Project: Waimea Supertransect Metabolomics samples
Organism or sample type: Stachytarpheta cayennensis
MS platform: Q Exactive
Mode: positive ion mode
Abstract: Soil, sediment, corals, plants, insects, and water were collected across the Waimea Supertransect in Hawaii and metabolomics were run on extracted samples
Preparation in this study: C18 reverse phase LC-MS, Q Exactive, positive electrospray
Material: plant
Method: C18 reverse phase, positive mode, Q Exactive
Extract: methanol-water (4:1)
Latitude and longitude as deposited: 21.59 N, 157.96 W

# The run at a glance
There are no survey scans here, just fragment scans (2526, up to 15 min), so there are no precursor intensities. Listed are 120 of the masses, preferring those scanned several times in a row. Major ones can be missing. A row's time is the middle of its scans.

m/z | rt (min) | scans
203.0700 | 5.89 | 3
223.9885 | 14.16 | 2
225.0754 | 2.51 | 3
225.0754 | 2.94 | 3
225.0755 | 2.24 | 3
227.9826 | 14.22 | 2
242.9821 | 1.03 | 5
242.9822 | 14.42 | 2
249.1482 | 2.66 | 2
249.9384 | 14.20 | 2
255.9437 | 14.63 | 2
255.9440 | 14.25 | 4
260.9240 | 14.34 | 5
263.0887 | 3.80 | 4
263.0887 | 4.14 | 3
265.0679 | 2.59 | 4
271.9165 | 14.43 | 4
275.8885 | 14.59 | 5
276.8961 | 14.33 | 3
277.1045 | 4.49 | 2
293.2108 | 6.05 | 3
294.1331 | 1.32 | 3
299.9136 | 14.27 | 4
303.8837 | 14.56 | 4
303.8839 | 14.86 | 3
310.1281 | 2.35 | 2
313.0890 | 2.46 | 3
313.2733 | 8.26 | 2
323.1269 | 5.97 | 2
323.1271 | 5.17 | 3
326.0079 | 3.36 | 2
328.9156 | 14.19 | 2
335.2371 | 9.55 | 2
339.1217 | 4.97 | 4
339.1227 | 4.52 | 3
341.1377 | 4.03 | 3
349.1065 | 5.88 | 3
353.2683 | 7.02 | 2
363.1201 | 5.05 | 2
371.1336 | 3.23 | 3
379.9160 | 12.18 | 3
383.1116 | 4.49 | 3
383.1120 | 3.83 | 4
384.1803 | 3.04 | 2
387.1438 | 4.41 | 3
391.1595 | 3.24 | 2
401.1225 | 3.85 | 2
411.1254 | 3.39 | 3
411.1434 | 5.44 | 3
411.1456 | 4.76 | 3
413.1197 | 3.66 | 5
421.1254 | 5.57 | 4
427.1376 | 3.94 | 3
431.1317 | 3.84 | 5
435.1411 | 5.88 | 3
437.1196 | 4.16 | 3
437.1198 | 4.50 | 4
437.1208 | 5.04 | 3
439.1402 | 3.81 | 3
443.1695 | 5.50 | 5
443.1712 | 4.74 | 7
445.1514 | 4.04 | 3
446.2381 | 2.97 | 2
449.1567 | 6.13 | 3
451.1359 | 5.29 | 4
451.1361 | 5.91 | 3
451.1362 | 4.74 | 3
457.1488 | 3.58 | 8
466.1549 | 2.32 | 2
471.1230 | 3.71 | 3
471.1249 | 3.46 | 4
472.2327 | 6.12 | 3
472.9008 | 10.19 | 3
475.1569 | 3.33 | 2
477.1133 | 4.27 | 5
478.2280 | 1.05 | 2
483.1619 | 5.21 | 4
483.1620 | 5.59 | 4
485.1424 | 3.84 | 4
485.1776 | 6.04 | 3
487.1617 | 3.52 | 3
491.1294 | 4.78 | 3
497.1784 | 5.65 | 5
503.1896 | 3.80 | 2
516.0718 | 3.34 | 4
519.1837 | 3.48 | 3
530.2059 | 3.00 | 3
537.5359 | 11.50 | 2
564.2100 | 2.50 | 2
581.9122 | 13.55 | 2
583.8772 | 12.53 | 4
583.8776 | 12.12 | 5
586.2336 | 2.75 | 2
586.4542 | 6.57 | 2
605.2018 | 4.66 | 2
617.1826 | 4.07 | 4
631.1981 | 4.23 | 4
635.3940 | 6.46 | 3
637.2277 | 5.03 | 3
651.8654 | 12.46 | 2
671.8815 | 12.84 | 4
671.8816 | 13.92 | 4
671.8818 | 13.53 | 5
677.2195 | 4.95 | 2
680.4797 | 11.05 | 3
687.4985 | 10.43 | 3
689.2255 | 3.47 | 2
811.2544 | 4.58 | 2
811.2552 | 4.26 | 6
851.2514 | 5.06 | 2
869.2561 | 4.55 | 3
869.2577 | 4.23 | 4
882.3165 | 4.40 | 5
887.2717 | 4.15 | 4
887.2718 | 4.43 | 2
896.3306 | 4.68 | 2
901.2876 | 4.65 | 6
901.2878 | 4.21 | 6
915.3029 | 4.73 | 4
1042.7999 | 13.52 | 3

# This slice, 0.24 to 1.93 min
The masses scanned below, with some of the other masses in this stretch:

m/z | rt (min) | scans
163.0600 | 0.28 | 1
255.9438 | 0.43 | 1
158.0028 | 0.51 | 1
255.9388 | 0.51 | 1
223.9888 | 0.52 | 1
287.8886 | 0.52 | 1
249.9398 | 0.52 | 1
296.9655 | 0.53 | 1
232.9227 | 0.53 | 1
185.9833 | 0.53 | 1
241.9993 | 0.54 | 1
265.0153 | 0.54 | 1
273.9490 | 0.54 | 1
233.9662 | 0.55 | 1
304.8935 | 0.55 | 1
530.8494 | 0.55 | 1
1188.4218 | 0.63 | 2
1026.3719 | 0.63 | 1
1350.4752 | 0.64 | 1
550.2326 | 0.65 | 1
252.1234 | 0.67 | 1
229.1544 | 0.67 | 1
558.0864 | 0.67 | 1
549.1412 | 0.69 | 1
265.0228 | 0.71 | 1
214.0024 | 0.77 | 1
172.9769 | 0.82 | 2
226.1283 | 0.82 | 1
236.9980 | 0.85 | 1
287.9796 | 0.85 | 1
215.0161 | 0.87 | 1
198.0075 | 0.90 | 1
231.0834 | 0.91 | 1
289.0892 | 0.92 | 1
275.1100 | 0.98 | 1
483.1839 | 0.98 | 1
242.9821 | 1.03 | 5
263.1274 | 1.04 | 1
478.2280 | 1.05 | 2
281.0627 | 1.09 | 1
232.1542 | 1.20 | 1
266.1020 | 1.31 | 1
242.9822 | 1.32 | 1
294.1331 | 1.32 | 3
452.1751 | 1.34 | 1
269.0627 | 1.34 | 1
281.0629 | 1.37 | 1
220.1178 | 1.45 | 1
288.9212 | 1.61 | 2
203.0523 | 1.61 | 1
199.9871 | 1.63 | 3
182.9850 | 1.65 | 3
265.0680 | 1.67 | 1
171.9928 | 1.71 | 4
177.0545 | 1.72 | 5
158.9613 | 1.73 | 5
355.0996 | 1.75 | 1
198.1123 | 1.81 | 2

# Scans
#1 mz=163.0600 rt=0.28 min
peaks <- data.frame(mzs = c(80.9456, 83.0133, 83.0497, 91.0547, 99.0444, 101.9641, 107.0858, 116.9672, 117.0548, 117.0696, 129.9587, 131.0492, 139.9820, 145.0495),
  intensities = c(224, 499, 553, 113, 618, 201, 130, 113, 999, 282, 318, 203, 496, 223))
Composition C6H11O5+; not identified further. Estimated probability 1.00.
Peak assignments:
  145.0495 = C6H9O4+ loss of H2O
  117.0548 = C5H9O3+ loss of CH2O2
  99.0444 = C5H7O2+ loss of CH2O2 + H2O
  83.0497 = C5H7O+ loss of CH4O4
  83.0133 = C4H3O2+

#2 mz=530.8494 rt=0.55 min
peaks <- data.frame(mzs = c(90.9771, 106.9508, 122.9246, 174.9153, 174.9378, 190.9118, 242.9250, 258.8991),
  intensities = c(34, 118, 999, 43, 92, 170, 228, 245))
Reads as inorganic or metal-containing ion. Estimated probability 0.80.

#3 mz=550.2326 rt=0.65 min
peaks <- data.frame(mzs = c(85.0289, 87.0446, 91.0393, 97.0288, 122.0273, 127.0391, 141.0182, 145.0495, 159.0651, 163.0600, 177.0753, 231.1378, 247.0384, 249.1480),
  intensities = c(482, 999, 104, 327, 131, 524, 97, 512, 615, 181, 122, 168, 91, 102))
Likely formula C20H36O16 ([M+NH4]+, ion C20H40NO16+). Estimated probability 0.98.
Peak assignments:
  249.1480 = C15H21O3+
  231.1378 = C15H19O2+
  177.0753 = C7H13O5+
  163.0600 = C6H11O5+
  159.0651 = C7H11O4+
  145.0495 = C6H9O4+
  141.0182 = C6H5O4+
  127.0391 = C6H7O3+
  97.0288 = C5H5O2+
  91.0393 = C3H7O3+
  87.0446 = C4H7O2+
  85.0289 = C4H5O2+

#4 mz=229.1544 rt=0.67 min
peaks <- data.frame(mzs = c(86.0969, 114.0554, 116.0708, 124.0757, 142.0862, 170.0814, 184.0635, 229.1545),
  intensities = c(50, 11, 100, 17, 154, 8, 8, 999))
Likely formula C11H20N2O3 ([M+H]+, ion C11H21N2O3+). Estimated probability 0.88.
Ranked candidates for C11H20N2O3 [M+H]+:
  H-Ile-Pro-OH, CCC(C)C(N)C(=O)N1CCCC1C(=O)O (0.16)
  Leucylproline, CC(C)CC(N)C(=O)N1CCCC1C(=O)O (0.03)
  something else (0.81)
Peak assignments:
  229.1545 = precursor
  170.0814 = C8H12NO3+ loss of C3H9N
  142.0862 = C7H12NO2+ loss of C4H9NO
  124.0757 = C7H10NO+
  116.0708 = C5H10NO2+
  114.0554 = C5H8NO2+
  86.0969 = C5H12N+

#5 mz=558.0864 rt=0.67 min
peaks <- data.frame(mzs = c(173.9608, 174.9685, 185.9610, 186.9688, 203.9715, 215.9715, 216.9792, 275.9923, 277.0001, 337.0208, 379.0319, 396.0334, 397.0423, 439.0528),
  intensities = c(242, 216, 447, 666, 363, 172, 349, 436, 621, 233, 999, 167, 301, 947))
Precursor loses C6H10O5 to 396.0334. No confident formula. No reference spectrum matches.

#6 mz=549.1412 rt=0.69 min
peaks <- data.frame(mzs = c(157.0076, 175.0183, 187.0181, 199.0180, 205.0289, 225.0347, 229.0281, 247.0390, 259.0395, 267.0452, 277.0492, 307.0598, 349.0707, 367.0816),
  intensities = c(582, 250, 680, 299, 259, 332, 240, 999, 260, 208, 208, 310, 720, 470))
No confident formula. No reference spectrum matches.

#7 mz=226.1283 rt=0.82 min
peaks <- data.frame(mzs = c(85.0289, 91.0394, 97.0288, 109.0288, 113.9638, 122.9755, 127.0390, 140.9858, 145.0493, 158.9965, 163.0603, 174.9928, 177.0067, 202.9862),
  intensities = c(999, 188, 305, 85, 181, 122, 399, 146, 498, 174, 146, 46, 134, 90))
[M+NH4]+ of C8H16O6; a weak lead is Eleutheroside C, CCOC1OC(CO)C(O)C(O)C1O or something close to it. Estimated probability 0.50.
Peak assignments:
  163.0603 = C6H11O5+
  145.0493 = C6H9O4+
  127.0390 = C6H7O3+
  109.0288 = C6H5O2+
  97.0288 = C5H5O2+
  91.0394 = C3H7O3+
  85.0289 = C4H5O2+

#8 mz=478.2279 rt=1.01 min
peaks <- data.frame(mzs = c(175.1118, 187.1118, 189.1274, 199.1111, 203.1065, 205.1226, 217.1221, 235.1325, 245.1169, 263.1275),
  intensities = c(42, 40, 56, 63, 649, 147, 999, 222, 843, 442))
Likely formula C21H32O11 ([M+NH4]+, ion C21H36NO11+). Estimated probability 0.94.
Peak assignments:
  245.1169 = C15H17O3+
  235.1325 = C14H19O3+
  217.1221 = C14H17O2+
  205.1226 = C13H17O2+
  203.1065 = C13H15O2+
  199.1111 = C14H15O+
  189.1274 = C13H17O+
  187.1118 = C13H15O+
  175.1118 = C12H15O+

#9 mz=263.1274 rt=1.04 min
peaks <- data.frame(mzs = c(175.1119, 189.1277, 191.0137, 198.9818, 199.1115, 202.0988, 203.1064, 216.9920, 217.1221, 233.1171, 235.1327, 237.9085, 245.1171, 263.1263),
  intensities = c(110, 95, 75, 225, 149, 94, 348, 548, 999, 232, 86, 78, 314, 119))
Composition C15H19O4+; not identified further. Estimated probability 1.00.
Peak assignments:
  263.1263 = precursor
  245.1171 = C15H17O3+ loss of H2O
  235.1327 = C14H19O3+ loss of CO
  233.1171 = C14H17O3+ loss of CH2O
  217.1221 = C14H17O2+ loss of CH2O2
  203.1064 = C13H15O2+ loss of C2H4O2
  199.1115 = C14H15O+ loss of CH2O2 + H2O
  189.1277 = C13H17O+ loss of C2H2O3
  175.1119 = C12H15O+ loss of C3H4O3

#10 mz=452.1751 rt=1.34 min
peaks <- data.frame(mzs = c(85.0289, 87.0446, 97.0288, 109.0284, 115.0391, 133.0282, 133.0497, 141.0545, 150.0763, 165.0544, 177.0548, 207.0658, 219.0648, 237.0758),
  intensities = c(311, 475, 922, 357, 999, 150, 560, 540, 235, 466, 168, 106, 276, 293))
Composition C18H30NO12+; not identified further. Estimated probability 1.00.
Peak assignments:
  237.0758 = C12H13O5+
  219.0648 = C12H11O4+
  207.0658 = C11H11O4+
  177.0548 = C10H9O3+
  165.0544 = C9H9O3+
  150.0763 = C5H12NO4+
  141.0545 = C7H9O3+
  133.0497 = C5H9O4+
  133.0282 = C8H5O2+
  115.0391 = C5H7O3+
  109.0284 = C6H5O2+
  97.0288 = C5H5O2+
  87.0446 = C4H7O2+
  85.0289 = C4H5O2+

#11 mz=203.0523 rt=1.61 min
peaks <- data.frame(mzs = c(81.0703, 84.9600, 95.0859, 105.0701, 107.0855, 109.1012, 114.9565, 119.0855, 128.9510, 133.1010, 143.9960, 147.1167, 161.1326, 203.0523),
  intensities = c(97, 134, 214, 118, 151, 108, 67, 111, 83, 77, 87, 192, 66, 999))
Low-mass fragments fit 105.0701 C8H9+. No confident formula. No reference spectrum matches.

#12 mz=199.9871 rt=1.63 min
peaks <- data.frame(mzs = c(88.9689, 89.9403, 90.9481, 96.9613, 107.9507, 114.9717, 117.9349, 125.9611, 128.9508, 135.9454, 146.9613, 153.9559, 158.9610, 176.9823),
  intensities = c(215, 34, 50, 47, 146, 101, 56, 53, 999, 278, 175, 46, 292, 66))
Reads as inorganic or metal-containing ion. Estimated probability 0.80.

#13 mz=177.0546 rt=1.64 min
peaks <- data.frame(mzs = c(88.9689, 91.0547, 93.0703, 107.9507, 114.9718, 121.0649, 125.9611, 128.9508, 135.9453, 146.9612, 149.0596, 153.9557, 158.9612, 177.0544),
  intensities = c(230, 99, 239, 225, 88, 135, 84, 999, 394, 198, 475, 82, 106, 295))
Ion formula probably C10H9O3+. Much of the strong signal is not assigned to this ion.

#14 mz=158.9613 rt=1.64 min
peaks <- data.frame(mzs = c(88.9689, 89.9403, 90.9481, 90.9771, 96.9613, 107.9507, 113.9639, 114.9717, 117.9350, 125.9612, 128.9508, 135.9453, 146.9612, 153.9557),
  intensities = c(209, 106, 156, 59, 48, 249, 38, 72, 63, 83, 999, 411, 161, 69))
Reads as salt cluster ion. Estimated probability 0.80.

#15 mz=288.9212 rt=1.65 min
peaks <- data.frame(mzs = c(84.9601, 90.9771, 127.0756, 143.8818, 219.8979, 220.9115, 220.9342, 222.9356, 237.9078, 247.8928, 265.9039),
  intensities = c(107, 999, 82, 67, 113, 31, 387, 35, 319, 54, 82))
Reads as inorganic or metal-containing ion. Estimated probability 0.80.

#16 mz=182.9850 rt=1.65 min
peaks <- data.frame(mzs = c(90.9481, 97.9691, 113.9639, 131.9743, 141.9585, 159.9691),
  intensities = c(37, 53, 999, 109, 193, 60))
Reads as inorganic or metal-containing ion. Estimated probability 0.80.

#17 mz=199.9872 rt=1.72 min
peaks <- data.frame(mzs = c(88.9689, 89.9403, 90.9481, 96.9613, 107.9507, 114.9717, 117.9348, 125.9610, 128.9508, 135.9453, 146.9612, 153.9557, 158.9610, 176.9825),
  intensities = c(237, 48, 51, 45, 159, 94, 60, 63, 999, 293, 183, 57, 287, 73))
Reads as inorganic or metal-containing ion. Estimated probability 0.80.

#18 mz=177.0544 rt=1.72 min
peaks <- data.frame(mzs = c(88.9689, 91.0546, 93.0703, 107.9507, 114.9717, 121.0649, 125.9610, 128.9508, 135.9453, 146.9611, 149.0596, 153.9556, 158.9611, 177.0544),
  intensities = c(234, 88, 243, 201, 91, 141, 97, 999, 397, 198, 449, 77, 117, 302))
Ion formula probably C10H9O3+. Much of the strong signal is not assigned to this ion.

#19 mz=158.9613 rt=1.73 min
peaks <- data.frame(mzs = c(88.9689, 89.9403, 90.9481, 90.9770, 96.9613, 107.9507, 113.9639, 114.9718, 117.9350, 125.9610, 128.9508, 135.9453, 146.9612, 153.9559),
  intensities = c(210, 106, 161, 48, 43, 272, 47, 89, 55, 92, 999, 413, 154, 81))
Reads as salt cluster ion. Estimated probability 0.80.

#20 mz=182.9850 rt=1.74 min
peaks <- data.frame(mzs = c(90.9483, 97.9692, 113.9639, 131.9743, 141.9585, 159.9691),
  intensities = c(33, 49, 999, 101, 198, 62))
Reads as inorganic or metal-containing ion. Estimated probability 0.80.

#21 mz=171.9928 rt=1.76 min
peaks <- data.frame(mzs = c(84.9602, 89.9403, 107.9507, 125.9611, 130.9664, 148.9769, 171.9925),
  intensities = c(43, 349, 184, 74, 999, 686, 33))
Reads as inorganic or metal-containing ion. Estimated probability 0.80.

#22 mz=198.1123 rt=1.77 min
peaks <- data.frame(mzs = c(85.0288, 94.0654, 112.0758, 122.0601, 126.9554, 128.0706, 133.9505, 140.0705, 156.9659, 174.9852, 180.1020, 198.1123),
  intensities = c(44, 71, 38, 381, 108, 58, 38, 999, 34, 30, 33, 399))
Composition C10H16NO3+; not identified further. Estimated probability 0.99.
Peak assignments:
  198.1123 = precursor
  140.0705 = C7H10NO2+ loss of C3H6O
  128.0706 = C6H10NO2+ loss of C4H6O
  122.0601 = C7H8NO+ loss of C3H8O2
  94.0654 = C6H8N+
  85.0288 = C4H5O2+

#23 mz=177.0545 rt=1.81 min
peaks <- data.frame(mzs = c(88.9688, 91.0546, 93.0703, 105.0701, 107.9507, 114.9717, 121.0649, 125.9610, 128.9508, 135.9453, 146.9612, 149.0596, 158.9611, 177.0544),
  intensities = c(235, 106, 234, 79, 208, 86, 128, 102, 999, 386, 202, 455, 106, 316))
Ion formula probably C10H9O3+. Much of the strong signal is not assigned to this ion.

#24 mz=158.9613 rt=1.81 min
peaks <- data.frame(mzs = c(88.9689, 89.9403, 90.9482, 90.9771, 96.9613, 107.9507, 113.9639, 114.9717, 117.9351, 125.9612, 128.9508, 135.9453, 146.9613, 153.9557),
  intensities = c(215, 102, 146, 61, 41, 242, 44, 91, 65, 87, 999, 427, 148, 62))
Reads as salt cluster ion. Estimated probability 0.80.

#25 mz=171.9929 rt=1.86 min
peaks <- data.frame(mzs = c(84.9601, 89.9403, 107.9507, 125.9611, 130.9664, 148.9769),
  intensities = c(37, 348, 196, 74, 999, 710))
Reads as inorganic or metal-containing ion. Estimated probability 0.80.

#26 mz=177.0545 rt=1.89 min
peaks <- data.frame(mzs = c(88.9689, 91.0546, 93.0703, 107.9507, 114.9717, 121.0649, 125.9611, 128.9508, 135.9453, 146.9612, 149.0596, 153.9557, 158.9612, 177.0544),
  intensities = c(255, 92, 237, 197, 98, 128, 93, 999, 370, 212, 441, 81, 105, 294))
Ion formula probably C10H9O3+. Much of the strong signal is not assigned to this ion.

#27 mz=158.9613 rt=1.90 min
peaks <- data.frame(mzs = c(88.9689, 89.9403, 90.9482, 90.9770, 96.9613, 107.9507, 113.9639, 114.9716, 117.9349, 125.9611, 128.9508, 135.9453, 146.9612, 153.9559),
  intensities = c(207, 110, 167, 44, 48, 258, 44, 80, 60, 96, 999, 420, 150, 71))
Reads as salt cluster ion. Estimated probability 0.80.

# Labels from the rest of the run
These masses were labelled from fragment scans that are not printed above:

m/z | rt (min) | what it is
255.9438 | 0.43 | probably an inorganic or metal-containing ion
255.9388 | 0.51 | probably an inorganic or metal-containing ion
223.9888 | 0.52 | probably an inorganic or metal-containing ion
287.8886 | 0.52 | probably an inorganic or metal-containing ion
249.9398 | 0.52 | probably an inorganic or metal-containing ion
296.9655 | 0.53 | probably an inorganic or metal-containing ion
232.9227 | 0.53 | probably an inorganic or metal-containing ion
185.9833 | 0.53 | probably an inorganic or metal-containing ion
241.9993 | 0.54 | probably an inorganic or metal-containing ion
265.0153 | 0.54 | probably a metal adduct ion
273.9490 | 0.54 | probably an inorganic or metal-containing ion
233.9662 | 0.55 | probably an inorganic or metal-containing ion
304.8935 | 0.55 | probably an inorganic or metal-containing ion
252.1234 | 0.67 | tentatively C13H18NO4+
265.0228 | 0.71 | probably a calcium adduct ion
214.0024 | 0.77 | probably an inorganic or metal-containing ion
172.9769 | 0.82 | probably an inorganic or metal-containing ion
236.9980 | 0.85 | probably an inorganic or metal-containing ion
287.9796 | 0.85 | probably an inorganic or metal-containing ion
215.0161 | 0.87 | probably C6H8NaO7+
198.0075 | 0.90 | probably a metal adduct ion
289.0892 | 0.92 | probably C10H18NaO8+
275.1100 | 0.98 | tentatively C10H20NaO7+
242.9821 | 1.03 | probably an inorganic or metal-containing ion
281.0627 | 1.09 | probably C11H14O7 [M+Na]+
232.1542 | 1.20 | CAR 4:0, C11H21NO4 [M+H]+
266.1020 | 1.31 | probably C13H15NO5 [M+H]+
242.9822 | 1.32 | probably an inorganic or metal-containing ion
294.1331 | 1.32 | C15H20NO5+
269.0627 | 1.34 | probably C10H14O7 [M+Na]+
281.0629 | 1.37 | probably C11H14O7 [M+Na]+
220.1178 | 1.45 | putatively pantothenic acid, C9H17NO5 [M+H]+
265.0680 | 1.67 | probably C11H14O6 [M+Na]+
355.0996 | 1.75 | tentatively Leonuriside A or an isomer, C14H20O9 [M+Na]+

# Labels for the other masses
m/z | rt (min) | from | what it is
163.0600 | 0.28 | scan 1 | C6H11O5+
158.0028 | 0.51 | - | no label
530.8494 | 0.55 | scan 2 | probably an inorganic or metal-containing ion
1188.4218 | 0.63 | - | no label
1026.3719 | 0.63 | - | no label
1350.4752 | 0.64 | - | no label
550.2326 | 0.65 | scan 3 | probably C20H36O16 [M+NH4]+
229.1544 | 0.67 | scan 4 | probably C11H20N2O3 [M+H]+
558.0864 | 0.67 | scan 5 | no label
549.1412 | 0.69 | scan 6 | no label
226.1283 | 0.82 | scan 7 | tentatively Eleutheroside C or an isomer, C8H16O6 [M+NH4]+
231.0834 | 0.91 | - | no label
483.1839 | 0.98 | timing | probably [M+Na]+ of the molecule that gives 478.2280 (C21H32O11)
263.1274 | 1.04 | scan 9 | C15H19O4+
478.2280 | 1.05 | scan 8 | probably C21H32O11 [M+NH4]+
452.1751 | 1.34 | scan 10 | C18H30NO12+
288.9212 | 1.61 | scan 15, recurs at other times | probably an inorganic or metal-containing ion (perhaps background, or a peak's tail)
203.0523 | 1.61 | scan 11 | no label
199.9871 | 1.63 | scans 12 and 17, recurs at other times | probably an inorganic or metal-containing ion (perhaps background, or a peak's tail)
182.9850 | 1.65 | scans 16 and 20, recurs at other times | probably an inorganic or metal-containing ion (perhaps background, or a peak's tail)
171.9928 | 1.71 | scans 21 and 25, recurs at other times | probably an inorganic or metal-containing ion (perhaps background, or a peak's tail)
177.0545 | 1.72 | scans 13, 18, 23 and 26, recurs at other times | tentatively C10H9O3+ (the spectrum may be mixed) (perhaps background, or a peak's tail)
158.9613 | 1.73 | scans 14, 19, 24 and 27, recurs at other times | probably a salt cluster ion (perhaps background, or a peak's tail)
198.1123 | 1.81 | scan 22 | C10H16NO3+

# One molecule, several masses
- At 1.05 min, 2 masses probably come from one molecule, C21H32O11: 478.2280 [M+NH4]+ and 483.1839 [M+Na]+.